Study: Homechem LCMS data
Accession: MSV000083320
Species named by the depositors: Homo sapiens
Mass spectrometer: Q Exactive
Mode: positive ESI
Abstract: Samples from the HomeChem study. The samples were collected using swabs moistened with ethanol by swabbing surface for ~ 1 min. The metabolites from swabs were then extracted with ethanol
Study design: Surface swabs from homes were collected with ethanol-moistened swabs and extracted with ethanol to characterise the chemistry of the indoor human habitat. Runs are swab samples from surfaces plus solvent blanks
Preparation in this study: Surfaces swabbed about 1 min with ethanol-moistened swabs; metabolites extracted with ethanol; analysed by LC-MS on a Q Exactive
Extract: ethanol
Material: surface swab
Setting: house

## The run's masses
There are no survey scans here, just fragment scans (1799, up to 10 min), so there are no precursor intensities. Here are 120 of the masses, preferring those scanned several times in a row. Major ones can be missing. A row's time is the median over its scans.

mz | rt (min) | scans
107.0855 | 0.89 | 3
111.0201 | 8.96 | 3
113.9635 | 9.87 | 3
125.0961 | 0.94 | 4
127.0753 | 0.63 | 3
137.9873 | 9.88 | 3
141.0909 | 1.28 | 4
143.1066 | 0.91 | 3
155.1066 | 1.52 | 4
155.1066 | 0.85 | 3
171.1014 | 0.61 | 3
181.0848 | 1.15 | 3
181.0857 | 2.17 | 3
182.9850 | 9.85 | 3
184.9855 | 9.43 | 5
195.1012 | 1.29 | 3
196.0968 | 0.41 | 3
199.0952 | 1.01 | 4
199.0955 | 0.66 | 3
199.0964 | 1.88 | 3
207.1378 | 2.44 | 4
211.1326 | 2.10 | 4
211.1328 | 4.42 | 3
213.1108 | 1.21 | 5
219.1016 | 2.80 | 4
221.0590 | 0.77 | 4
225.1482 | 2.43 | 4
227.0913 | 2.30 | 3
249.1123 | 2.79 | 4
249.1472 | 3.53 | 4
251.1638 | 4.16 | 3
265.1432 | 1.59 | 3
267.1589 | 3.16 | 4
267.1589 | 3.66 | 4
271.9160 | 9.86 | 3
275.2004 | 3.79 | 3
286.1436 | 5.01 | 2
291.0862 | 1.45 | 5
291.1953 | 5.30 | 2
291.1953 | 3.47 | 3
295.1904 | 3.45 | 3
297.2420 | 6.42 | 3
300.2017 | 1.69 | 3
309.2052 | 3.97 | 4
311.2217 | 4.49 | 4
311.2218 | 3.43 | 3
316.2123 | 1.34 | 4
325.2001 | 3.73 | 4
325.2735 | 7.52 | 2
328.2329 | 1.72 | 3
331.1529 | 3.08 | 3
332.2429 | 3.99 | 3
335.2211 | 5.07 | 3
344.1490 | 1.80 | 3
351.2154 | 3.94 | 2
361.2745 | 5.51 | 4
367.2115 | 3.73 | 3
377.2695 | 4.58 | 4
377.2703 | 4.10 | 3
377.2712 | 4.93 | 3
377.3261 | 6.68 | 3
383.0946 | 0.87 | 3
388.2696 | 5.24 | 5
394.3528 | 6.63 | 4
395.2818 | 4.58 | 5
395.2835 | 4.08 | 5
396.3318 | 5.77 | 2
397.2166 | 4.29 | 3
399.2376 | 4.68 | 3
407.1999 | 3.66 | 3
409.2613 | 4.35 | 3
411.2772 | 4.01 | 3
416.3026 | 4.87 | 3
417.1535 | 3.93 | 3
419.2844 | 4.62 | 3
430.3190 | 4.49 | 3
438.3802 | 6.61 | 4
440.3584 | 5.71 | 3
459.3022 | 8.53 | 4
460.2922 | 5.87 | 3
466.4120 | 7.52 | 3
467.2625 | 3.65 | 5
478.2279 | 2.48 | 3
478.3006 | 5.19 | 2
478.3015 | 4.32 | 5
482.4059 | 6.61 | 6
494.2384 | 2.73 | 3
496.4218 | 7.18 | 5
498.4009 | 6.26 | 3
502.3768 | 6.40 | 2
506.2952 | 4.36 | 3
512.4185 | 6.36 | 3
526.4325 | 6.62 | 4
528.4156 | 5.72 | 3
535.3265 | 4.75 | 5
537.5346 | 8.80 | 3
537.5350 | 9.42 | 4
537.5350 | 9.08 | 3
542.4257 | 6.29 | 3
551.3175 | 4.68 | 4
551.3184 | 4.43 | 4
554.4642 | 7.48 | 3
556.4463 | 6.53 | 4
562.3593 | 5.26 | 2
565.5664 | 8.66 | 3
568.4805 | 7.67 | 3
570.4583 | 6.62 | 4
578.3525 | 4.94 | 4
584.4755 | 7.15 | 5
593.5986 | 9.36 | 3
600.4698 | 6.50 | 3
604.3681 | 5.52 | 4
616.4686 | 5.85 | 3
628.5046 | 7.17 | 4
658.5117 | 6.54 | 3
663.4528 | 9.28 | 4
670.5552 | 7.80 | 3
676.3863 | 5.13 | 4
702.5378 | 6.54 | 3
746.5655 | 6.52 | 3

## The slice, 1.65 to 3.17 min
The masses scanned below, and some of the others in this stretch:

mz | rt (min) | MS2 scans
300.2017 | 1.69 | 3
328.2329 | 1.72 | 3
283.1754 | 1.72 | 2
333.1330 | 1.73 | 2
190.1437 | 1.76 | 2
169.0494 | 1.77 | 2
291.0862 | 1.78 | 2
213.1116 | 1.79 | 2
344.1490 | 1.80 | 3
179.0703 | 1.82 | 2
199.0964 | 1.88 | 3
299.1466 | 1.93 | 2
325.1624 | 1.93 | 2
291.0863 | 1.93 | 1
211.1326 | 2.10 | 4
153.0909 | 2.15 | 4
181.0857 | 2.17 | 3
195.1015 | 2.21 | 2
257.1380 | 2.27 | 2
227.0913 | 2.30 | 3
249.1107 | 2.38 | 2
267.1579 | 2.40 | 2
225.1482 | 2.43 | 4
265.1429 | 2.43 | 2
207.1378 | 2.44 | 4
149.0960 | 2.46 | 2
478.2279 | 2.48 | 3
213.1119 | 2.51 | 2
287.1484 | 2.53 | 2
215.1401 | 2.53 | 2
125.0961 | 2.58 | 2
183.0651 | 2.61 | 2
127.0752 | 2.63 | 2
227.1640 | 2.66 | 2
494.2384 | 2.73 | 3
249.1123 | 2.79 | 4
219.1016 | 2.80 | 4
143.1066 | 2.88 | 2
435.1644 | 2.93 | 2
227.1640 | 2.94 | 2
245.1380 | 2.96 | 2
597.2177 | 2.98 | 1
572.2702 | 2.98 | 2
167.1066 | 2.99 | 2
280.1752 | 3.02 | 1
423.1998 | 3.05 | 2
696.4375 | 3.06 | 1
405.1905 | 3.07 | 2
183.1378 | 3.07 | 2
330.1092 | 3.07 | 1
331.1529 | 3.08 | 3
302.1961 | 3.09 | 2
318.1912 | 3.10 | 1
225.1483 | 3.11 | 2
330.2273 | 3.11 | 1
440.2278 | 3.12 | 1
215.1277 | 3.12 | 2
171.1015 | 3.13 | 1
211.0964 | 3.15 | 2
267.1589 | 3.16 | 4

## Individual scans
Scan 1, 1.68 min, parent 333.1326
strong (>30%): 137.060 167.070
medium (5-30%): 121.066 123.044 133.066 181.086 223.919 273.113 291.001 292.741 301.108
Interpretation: The ion is C18H21O6+.
Fragment ions:
  121.066 C8H9O+
  123.044 C7H7O2+
  137.060 C8H9O2+ (C10H12O4 lost)
  167.070 C9H11O3+ (C9H10O3 lost)
  181.086 C10H13O3+ (C8H8O3 lost)
  301.108 C17H17O5+ (CH4O lost)

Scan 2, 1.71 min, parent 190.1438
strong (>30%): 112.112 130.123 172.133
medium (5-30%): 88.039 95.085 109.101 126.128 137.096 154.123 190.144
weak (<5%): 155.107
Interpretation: C9H20NO3+; most likely C9H19NO3 as [M+H]+. No structure assigned. Class: Carboxylic acids and derivatives.
Fragment ions:
  88.039 C3H6NO2+ (C6H14O lost)
  95.085 C7H11+
  109.101 C8H13+
  112.112 C7H14N+ (C2H6O3 lost)
  126.128 C8H16N+ (CH2O2 + H2O lost)
  130.123 C7H16NO+ (C2H4O2 lost)
  137.096 C9H13O+ (2 H2O + NH3 lost)
  154.123 C9H16NO+ (2 H2O lost)
  155.107 C9H15O2+ (H2O + NH3 lost)
  172.133 C9H18NO2+ (H2O lost)
  190.144 C9H20NO3+ precursor
Structure candidates for C9H19NO3 [M+H]+, most likely first:
  CCCCCC(O)C(N)CC(=O)O (in silico), p=0.19
  CCCCC(O)CC(N)CC(=O)O (in silico), p=0.03
  something else, p=0.78

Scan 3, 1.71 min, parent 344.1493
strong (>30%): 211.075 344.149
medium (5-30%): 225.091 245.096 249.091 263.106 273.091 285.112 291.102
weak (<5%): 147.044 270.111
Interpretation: Tentative composition C19H22NO5+.
Fragment ions:
  147.044 C9H7O2+ (C10H15NO3 lost)
  211.075 C14H11O2+ (C5H11NO3 lost)
  225.091 C15H13O2+ (C4H9NO3 lost)
  245.096 C18H13O+
  249.091 C17H13O2+
  263.106 C18H15O2+
  270.111 C16H16NO3+ (C3H6O2 lost)
  273.091 C19H13O2+
  285.112 C17H17O4+ (C2H5NO lost)
  291.102 C19H15O3+ (2 H2O + NH3 lost)
  344.149 C19H22NO5+ precursor

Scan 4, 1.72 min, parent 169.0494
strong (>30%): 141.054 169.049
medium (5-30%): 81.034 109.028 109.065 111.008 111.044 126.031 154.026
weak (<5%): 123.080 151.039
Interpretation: The ion is C8H9O4+.
Fragment ions:
  81.034 C5H5O+ (C3H4O3 lost)
  109.028 C6H5O2+ (C2H4O2 lost)
  111.008 C5H3O3+ (C3H6O lost)
  111.044 C6H7O2+ (C2H2O2 lost)
  126.031 C6H6O3+•
  141.054 C7H9O3+ (CO lost)
  151.039 C8H7O3+ (H2O lost)
  169.049 C8H9O4+ precursor

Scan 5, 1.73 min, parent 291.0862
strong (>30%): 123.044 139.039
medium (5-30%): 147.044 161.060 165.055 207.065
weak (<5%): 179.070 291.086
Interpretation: Level 2: epicatechin | C15H14O6 | [M+H]+ | c12c(O)cc(O)cc1OC(c1ccc(O)c(O)c1)C(O)C2 Alternative with the same formula: 3`,4,4`,5,7-Pentahydroxyflavan (Oc1cc(O)c2c(c1)OC(c1ccc(O)c(O)c1)CC2O). (Phenylpropanoids and polyketides > Flavonoids).
Fragment ions:
  123.044 C7H7O2+ (C8H8O4 lost)
  139.039 C7H7O3+ (C8H8O3 lost)
  147.044 C9H7O2+ (C6H8O4 lost)
  161.060 C10H9O2+ (C5H6O4 lost)
  165.055 C9H9O3+ (C6H6O3 lost)
  179.070 C10H11O3+ (C5H4O3 lost)
  207.065 C11H11O4+ (C4H4O2 lost)
  291.086 C15H15O6+ precursor

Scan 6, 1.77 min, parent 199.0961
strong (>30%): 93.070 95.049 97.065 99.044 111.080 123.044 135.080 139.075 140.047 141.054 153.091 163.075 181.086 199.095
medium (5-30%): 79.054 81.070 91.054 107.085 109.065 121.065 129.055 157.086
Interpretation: C10H15O4+; most likely C10H14O4 as [M+H]+. No structure assigned.
Fragment ions:
  79.054 C6H7+ (C4H8O4 lost)
  81.070 C6H9+ (C4H6O4 lost)
  91.054 C7H7+ (C3H8O4 lost)
  93.070 C7H9+ (C3H6O4 lost)
  95.049 C6H7O+ (C4H8O3 lost)
  97.065 C6H9O+ (C4H6O3 lost)
  99.044 C5H7O2+ (C5H8O2 lost)
  107.085 C8H11+ (C2H4O4 lost)
  109.065 C7H9O+ (C3H6O3 lost)
  111.080 C7H11O+ (C3H4O3 lost)
  121.065 C8H9O+ (C2H6O3 lost)
  123.044 C7H7O2+ (C3H8O2 lost)
  129.055 C6H9O3+ (C4H6O lost)
  139.075 C8H11O2+ (C2H4O2 lost)
  140.047 C7H8O3+•
  141.054 C7H9O3+ (C3H6O lost)
  153.091 C9H13O2+ (CH2O2 lost)
  157.086 C8H13O3+ (C2H2O lost)
  163.075 C10H11O2+ (2 H2O lost)
  181.086 C10H13O3+ (H2O lost)
  199.095 C10H15O4+ precursor

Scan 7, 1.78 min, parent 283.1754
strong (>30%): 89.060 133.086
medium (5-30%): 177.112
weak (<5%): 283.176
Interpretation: [M+H]+ of Hexaethylene glycol (C12H26O7); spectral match. C(COCCO)OCCOCCOCCOCCO. Belongs to Organic oxygen compounds / Organooxygen compounds.
Fragment ions:
  89.060 C4H9O2+ (C8H18O5 lost)
  133.086 C6H13O3+ (C6H14O4 lost)
  177.112 C8H17O4+ (C4H10O3 lost)
  283.176 C12H27O7+ precursor

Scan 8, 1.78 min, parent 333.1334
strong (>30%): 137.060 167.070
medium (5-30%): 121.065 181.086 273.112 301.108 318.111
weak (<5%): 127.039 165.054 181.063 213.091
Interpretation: The ion is C18H21O6+.
Fragment ions:
  121.065 C8H9O+
  127.039 C6H7O3+
  137.060 C8H9O2+ (C10H12O4 lost)
  165.054 C9H9O3+ (C9H12O3 lost)
  167.070 C9H11O3+ (C9H10O3 lost)
  181.086 C10H13O3+ (C8H8O3 lost)
  213.091 C14H13O2+ (C4H8O4 lost)
  273.112 C16H17O4+ (C2H4O2 lost)
  301.108 C17H17O5+ (CH4O lost)

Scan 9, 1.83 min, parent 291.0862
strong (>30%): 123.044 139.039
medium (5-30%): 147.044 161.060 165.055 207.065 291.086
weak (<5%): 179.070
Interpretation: Level 2: epicatechin | C15H14O6 | [M+H]+ | c12cc(O)cc(O)c1CC(O)C(c1ccc(O)c(O)c1)O2 Could also be 3`,4,4`,5,7-Pentahydroxyflavan (Oc1cc(O)c2c(c1)OC(c1ccc(O)c(O)c1)CC2O). (Phenylpropanoids and polyketides > Flavonoids).
Fragment ions:
  123.044 C7H7O2+ (C8H8O4 lost)
  139.039 C7H7O3+ (C8H8O3 lost)
  147.044 C9H7O2+ (C6H8O4 lost)
  161.060 C10H9O2+ (C5H6O4 lost)
  165.055 C9H9O3+ (C6H6O3 lost)
  179.070 C10H11O3+ (C5H4O3 lost)
  207.065 C11H11O4+ (C4H4O2 lost)
  291.086 C15H15O6+ precursor

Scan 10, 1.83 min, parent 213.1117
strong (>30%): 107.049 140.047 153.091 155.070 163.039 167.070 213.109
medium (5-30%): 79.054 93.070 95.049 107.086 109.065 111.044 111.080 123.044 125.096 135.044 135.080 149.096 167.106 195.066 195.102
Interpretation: The ion is C11H17O4+. Another ion of the same compound would help confirm this.
Fragment ions:
  79.054 C6H7+ (C5H10O4 lost)
  93.070 C7H9+ (C4H8O4 lost)
  95.049 C6H7O+ (C5H10O3 lost)
  107.049 C7H7O+ (C4H10O3 lost)
  107.086 C8H11+ (C3H6O4 lost)
  109.065 C7H9O+ (C4H8O3 lost)
  111.044 C6H7O2+ (C5H10O2 lost)
  111.080 C7H11O+ (C4H6O3 lost)
  123.044 C7H7O2+ (C4H10O2 lost)
  125.096 C8H13O+ (C3H4O3 lost)
  135.044 C8H7O2+
  140.047 C7H8O3+•
  149.096 C10H13O+ (CH2O2 + H2O lost)
  153.091 C9H13O2+ (C2H4O2 lost)
  155.070 C8H11O3+ (C3H6O lost)
  167.070 C9H11O3+ (C2H6O lost)
  167.106 C10H15O2+ (CH2O2 lost)
  195.102 C11H15O3+ (H2O lost)

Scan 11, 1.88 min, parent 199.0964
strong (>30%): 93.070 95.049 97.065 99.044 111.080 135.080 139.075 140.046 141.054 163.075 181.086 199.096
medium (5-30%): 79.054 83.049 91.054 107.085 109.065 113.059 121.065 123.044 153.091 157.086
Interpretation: C10H15O4+; most likely C10H14O4 as [M+H]+. No structure assigned.
Fragment ions:
  79.054 C6H7+ (C4H8O4 lost)
  83.049 C5H7O+ (C5H8O3 lost)
  91.054 C7H7+ (C3H8O4 lost)
  93.070 C7H9+ (C3H6O4 lost)
  95.049 C6H7O+ (C4H8O3 lost)
  97.065 C6H9O+ (C4H6O3 lost)
  99.044 C5H7O2+ (C5H8O2 lost)
  107.085 C8H11+ (C2H4O4 lost)
  109.065 C7H9O+ (C3H6O3 lost)
  111.080 C7H11O+ (C3H4O3 lost)
  113.059 C6H9O2+ (C4H6O2 lost)
  121.065 C8H9O+ (C2H6O3 lost)
  123.044 C7H7O2+ (C3H8O2 lost)
  139.075 C8H11O2+ (C2H4O2 lost)
  140.046 C7H8O3+•
  141.054 C7H9O3+ (C3H6O lost)
  153.091 C9H13O2+ (CH2O2 lost)
  157.086 C8H13O3+ (C2H2O lost)
  163.075 C10H11O2+ (2 H2O lost)
  181.086 C10H13O3+ (H2O lost)
  199.096 C10H15O4+ precursor

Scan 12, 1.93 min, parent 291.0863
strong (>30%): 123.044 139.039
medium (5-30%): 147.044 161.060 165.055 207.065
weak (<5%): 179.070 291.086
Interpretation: Putatively epicatechin (C15H14O6, [M+H]+): Oc1cc(O)c2c(c1)OC(c1ccc(O)c(O)c1)C(O)C2 Ambiguous: 3`,4,4`,5,7-Pentahydroxyflavan (Oc1cc(O)c2c(c1)OC(c1ccc(O)c(O)c1)CC2O) fits too. Class: Flavonoids.
Fragment ions:
  123.044 C7H7O2+ (C8H8O4 lost)
  139.039 C7H7O3+ (C8H8O3 lost)
  147.044 C9H7O2+ (C6H8O4 lost)
  161.060 C10H9O2+ (C5H6O4 lost)
  165.055 C9H9O3+ (C6H6O3 lost)
  179.070 C10H11O3+ (C5H4O3 lost)
  207.065 C11H11O4+ (C4H4O2 lost)
  291.086 C15H15O6+ precursor

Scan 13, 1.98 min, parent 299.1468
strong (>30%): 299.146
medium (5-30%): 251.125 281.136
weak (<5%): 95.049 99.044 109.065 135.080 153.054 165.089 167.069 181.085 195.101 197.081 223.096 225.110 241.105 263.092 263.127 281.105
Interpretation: C13H24NaO6+; most likely C13H24O6 as [M+Na]+. No structure assigned.
Fragment ions:
  95.049 C6H7O+
  99.044 C5H7O2+
  109.065 C7H9O+
  153.054 C8H9O3+
  165.089 C8H14NaO2+ (C5H10O4 lost)
  181.085 C10H13O3+
  195.101 C11H15O3+
  197.081 C10H13O4+
  225.110 C10H18NaO4+ (C3H6O2 lost)
  241.105 C10H18NaO5+ (C3H6O lost)
  251.125 C12H20NaO4+ (CH4O2 lost)
  281.136 C13H22NaO5+ (H2O lost)
  299.146 C13H24NaO6+ precursor

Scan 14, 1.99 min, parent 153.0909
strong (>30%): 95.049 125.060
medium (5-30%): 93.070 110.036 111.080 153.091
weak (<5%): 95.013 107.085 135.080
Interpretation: The ion is C9H13O2+.
Fragment ions:
  93.070 C7H9+ (C2H4O2 lost)
  95.013 C5H3O2+ (C4H10 lost)
  95.049 C6H7O+ (C3H6O lost)
  107.085 C8H11+ (CH2O2 lost)
  110.036 C6H6O2+•
  111.080 C7H11O+ (C2H2O lost)
  125.060 C7H9O2+ (C2H4 lost)
  153.091 C9H13O2+ precursor

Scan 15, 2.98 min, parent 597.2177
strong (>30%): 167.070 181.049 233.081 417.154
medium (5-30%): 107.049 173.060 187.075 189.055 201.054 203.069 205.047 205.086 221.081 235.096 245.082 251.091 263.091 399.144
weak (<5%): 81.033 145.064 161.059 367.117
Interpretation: Tentatively COc1cc(C(=O)C2COC(c3cc(OC)c(OC4OC(CO)C(O)C(O)C4O)c(OC)c3)C2CO)cc(OC)c1O or a related isomer (C28H36O14, [M+H]+). Class: Lignan glycosides.
Fragment ions:
  81.033 C5H5O+
  107.049 C7H7O+
  145.064 C10H9O+
  161.059 C10H9O2+
  167.070 C9H11O3+
  173.060 C11H9O2+
  181.049 C9H9O4+
  187.075 C12H11O2+
  189.055 C11H9O3+
  201.054 C12H9O3+
  203.069 C12H11O3+
  205.086 C12H13O3+
  221.081 C12H13O4+
  233.081 C13H13O4+
  235.096 C13H15O4+
  245.082 C14H13O4+
  251.091 C13H15O5+
  263.091 C14H15O5+
  399.144 C22H23O7+ (C6H14O7 lost)
  417.154 C22H25O8+ (C6H12O6 lost)

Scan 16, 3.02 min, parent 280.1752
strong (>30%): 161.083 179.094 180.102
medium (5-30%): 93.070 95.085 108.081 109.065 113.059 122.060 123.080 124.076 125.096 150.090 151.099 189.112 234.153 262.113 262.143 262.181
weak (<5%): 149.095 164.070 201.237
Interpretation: Tentative composition C12H26NO6+.
Fragment ions:
  93.070 C7H9+
  95.085 C7H11+
  109.065 C7H9O+
  113.059 C6H9O2+
  123.080 C8H11O+
  125.096 C8H13O+
  149.095 C10H13O+
  150.090 C9H12NO+
  151.099 C9H13NO+•
  161.083 C10H11NO+•
  164.070 C9H10NO2+
  179.094 C10H13NO2+•
  180.102 C10H14NO2+
  189.112 C9H17O4+ (C3H9NO2 lost)

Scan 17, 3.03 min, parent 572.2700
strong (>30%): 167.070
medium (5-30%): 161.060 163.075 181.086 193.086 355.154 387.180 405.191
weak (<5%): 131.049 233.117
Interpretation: Tentatively Ssioriside, COc1cc(CC(CO)C(COC2OCC(O)C(O)C2O)Cc2cc(OC)c(O)c(OC)c2)cc(OC)c1O or a related isomer (C27H38O12, [M+NH4]+). Class: Lignan glycosides.
Fragment ions:
  131.049 C9H7O+
  161.060 C10H9O2+
  163.075 C10H11O2+
  167.070 C9H11O3+
  181.086 C10H13O3+
  193.086 C11H13O3+
  233.117 C14H17O3+
  405.191 C22H29O7+ (C5H13NO5 lost)

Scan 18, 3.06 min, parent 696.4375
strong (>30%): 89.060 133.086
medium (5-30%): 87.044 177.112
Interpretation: Likely HO-PEG15-OH, OCCOCCOCCOCCOCCOCCOCCOCCOCCOCCOCCOCCOCCOCCOCCO (C30H62O16, [M+NH4]+). Class: Organooxygen compounds.
Fragment ions:
  87.044 C4H7O2+
  89.060 C4H9O2+
  133.086 C6H13O3+
  177.112 C8H17O4+
Structure candidates for C30H62O16 [M+NH4]+, most likely first:
  HO-PEG15-OH, OCCOCCOCCOCCOCCOCCOCCOCCOCCOCCOCCOCCOCCOCCOCCO, p=0.89
  something else, p=0.11

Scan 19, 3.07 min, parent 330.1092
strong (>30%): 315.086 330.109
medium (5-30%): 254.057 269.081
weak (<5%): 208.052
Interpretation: Reads as metal adduct ion.

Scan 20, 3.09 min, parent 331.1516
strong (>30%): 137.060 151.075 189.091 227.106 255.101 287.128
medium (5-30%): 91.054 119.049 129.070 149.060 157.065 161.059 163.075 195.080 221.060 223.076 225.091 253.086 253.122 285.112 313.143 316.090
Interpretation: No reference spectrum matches. Ranked ion formulas (unconfirmed): C17H24NaO5+, score 0.09. Low-mass fragments fit 129.070 C10H9+, 91.054 C7H7+.

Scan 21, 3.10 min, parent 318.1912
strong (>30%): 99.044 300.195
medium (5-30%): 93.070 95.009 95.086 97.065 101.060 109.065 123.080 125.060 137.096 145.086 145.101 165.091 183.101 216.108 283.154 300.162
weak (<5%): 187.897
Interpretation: Tentative composition C15H28NO6+. Another ion of the same compound would help confirm this.
Fragment ions:
  93.070 C7H9+
  95.086 C7H11+
  97.065 C6H9O+
  99.044 C5H7O2+
  101.060 C5H9O2+
  109.065 C7H9O+
  123.080 C8H11O+ (C7H17NO5 lost)
  125.060 C7H9O2+ (C8H19NO4 lost)
  137.096 C9H13O+ (C6H15NO5 lost)
  145.086 C7H13O3+ (C8H15NO3 lost)
  145.101 C11H13+
  165.091 C10H13O2+
  183.101 C10H15O3+ (C5H13NO3 lost)
  283.154 C15H23O5+ (H2O + NH3 lost)

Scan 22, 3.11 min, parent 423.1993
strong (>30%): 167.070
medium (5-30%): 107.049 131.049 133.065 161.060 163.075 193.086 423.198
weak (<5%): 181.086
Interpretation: Tentatively 5,5'-Dimethoxysecoisolariciresinol, COc1cc(CC(CO)C(CO)Cc2cc(OC)c(O)c(OC)c2)cc(OC)c1O (C22H30O8, [M+H]+). Class: Dibenzylbutane lignans.
Fragment ions:
  107.049 C7H7O+
  131.049 C9H7O+
  133.065 C9H9O+
  161.060 C10H9O2+
  163.075 C10H11O2+
  167.070 C9H11O3+
  181.086 C10H13O3+
  193.086 C11H13O3+
  423.198 C22H31O8+ precursor
Structure candidates for C22H30O8 [M+H]+, most likely first:
  5,5'-Dimethoxysecoisolariciresinol, COc1cc(CC(CO)C(CO)Cc2cc(OC)c(O)c(OC)c2)cc(OC)c1O, p=0.56
  COc1cc(CC(O)C(O)CC(O)CCc2cc(OC)c(O)c(OC)c2)ccc1O, p=0.04
  something else, p=0.40

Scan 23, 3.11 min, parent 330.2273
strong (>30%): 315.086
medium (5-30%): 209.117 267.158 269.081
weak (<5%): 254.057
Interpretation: The ion is C17H32NO5+. This scan alone may not settle the call. Much of the strong signal is not assigned to this ion.

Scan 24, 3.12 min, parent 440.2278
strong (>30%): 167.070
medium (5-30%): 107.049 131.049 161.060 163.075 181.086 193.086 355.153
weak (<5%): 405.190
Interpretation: Appears at about the same time as scan 22, and together they fit one molecule, C22H30O8, as [M+H]+ there and [M+NH4]+ here. Tentatively 5,5'-Dimethoxysecoisolariciresinol, COc1cc(CC(CO)C(CO)Cc2cc(OC)c(O)c(OC)c2)cc(OC)c1O (C22H30O8, [M+NH4]+). Class: Dibenzylbutane lignans.
Fragment ions:
  107.049 C7H7O+
  131.049 C9H7O+
  161.060 C10H9O2+
  163.075 C10H11O2+
  167.070 C9H11O3+
  181.086 C10H13O3+
  193.086 C11H13O3+
  355.153 C21H23O5+
  405.190 C22H29O7+ (H2O + NH3 lost)
Structure candidates for C22H30O8 [M+NH4]+, most likely first:
  5,5'-Dimethoxysecoisolariciresinol, COc1cc(CC(CO)C(CO)Cc2cc(OC)c(O)c(OC)c2)cc(OC)c1O, p=0.54
  something else, p=0.46

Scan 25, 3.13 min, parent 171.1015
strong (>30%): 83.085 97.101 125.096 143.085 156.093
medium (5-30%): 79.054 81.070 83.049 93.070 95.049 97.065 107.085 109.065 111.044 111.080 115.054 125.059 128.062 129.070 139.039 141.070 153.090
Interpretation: C9H15O3+; most likely C9H14O3 as [M+H]+. No structure assigned.
Fragment ions:
  79.054 C6H7+ (C3H8O3 lost)
  81.070 C6H9+ (C3H6O3 lost)
  83.049 C5H7O+ (C4H8O2 lost)
  83.085 C6H11+ (C3H4O3 lost)
  93.070 C7H9+ (C2H6O3 lost)
  95.049 C6H7O+ (C3H8O2 lost)
  97.065 C6H9O+ (C3H6O2 lost)
  97.101 C7H13+ (C2H2O3 lost)
  107.085 C8H11+ (CH2O2 + H2O lost)
  109.065 C7H9O+ (C2H6O2 lost)
  111.044 C6H7O2+ (C3H8O lost)
  111.080 C7H11O+ (C2H4O2 lost)
  125.059 C7H9O2+ (C2H6O lost)
  125.096 C8H13O+ (CH2O2 lost)
  153.090 C9H13O2+ (H2O lost)

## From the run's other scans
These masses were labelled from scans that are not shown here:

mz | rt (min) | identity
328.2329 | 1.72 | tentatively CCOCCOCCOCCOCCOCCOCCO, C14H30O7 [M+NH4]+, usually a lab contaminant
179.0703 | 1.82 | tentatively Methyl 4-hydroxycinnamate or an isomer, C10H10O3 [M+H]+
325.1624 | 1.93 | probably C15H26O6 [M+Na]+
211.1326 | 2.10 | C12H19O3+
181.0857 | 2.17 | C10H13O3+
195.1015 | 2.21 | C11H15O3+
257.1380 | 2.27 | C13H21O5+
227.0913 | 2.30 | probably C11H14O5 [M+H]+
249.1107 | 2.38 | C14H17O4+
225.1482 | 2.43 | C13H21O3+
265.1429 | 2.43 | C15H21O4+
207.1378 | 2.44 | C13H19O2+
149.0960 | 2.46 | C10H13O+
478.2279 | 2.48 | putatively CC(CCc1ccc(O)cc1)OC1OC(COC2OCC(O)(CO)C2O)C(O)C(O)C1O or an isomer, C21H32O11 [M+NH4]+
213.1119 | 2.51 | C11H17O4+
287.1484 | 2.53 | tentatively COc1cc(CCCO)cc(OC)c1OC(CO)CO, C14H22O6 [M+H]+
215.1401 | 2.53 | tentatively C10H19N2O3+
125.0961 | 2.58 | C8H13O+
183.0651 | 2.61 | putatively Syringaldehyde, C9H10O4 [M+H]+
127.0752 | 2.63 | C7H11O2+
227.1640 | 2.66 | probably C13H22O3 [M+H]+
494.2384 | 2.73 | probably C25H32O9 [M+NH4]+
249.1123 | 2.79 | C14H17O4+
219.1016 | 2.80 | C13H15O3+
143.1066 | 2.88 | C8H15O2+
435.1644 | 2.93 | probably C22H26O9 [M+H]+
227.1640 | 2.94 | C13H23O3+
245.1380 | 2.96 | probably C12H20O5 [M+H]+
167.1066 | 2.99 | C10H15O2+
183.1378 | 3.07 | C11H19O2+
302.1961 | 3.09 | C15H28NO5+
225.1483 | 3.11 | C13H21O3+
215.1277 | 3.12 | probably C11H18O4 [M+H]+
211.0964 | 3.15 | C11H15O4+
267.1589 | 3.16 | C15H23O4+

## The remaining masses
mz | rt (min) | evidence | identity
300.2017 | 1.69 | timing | probably [M+NH4]+ of the molecule that gives 283.1754 (putatively Hexaethylene glycol), usually a lab contaminant
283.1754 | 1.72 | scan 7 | putatively Hexaethylene glycol, C12H26O7 [M+H]+, usually a lab contaminant
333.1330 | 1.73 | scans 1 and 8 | C18H21O6+
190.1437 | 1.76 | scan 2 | probably C9H19NO3 [M+H]+
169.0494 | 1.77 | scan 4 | C8H9O4+
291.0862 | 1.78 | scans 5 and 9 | putatively epicatechin or an isomer, C15H14O6 [M+H]+
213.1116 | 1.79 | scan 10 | probably C11H17O4+
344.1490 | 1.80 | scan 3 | tentatively C19H22NO5+
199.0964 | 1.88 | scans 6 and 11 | probably C10H14O4 [M+H]+
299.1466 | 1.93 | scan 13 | probably C13H24O6 [M+Na]+
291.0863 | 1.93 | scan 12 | putatively epicatechin or an isomer, C15H14O6 [M+H]+
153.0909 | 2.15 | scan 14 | C9H13O2+
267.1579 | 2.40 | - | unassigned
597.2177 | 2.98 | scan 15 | tentatively COc1cc(C(=O)C2COC(c3cc(OC)c(OC4OC(CO)C(O)C(O)C4O)c(OC)c3)C2CO)cc(OC)c1O or an isomer, C28H36O14 [M+H]+
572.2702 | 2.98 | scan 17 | tentatively Ssioriside or an isomer, C27H38O12 [M+NH4]+
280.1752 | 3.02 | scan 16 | tentatively C12H26NO6+
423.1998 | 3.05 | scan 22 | tentatively 5,5'-Dimethoxysecoisolariciresinol, C22H30O8 [M+H]+
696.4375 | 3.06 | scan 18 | likely HO-PEG15-OH, C30H62O16 [M+NH4]+, usually a lab contaminant
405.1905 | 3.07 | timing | probably [M+H-H2O]+ of the molecule that gives 423.1998 (tentatively 5,5'-Dimethoxysecoisolariciresinol)
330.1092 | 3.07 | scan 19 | probably a metal adduct ion
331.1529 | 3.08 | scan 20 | unassigned
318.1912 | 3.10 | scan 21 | tentatively C15H28NO6+
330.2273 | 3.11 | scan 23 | probably C17H32NO5+ (the spectrum may be mixed)
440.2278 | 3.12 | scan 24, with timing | probably [M+NH4]+ of the molecule that gives 423.1998 (tentatively 5,5'-Dimethoxysecoisolariciresinol)
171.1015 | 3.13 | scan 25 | probably C9H14O3 [M+H]+

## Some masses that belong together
- At 1.72 min, 2 masses probably come from one molecule, putatively Hexaethylene glycol (C12H26O7), usually a lab contaminant: 283.1754 [M+H]+ and 300.2017 [M+NH4]+.
- At 3.05 min, 3 masses probably come from one molecule, tentatively 5,5'-Dimethoxysecoisolariciresinol (C22H30O8): 423.1998 [M+H]+, 440.2278 [M+NH4]+ and 405.1905 [M+H-H2O]+.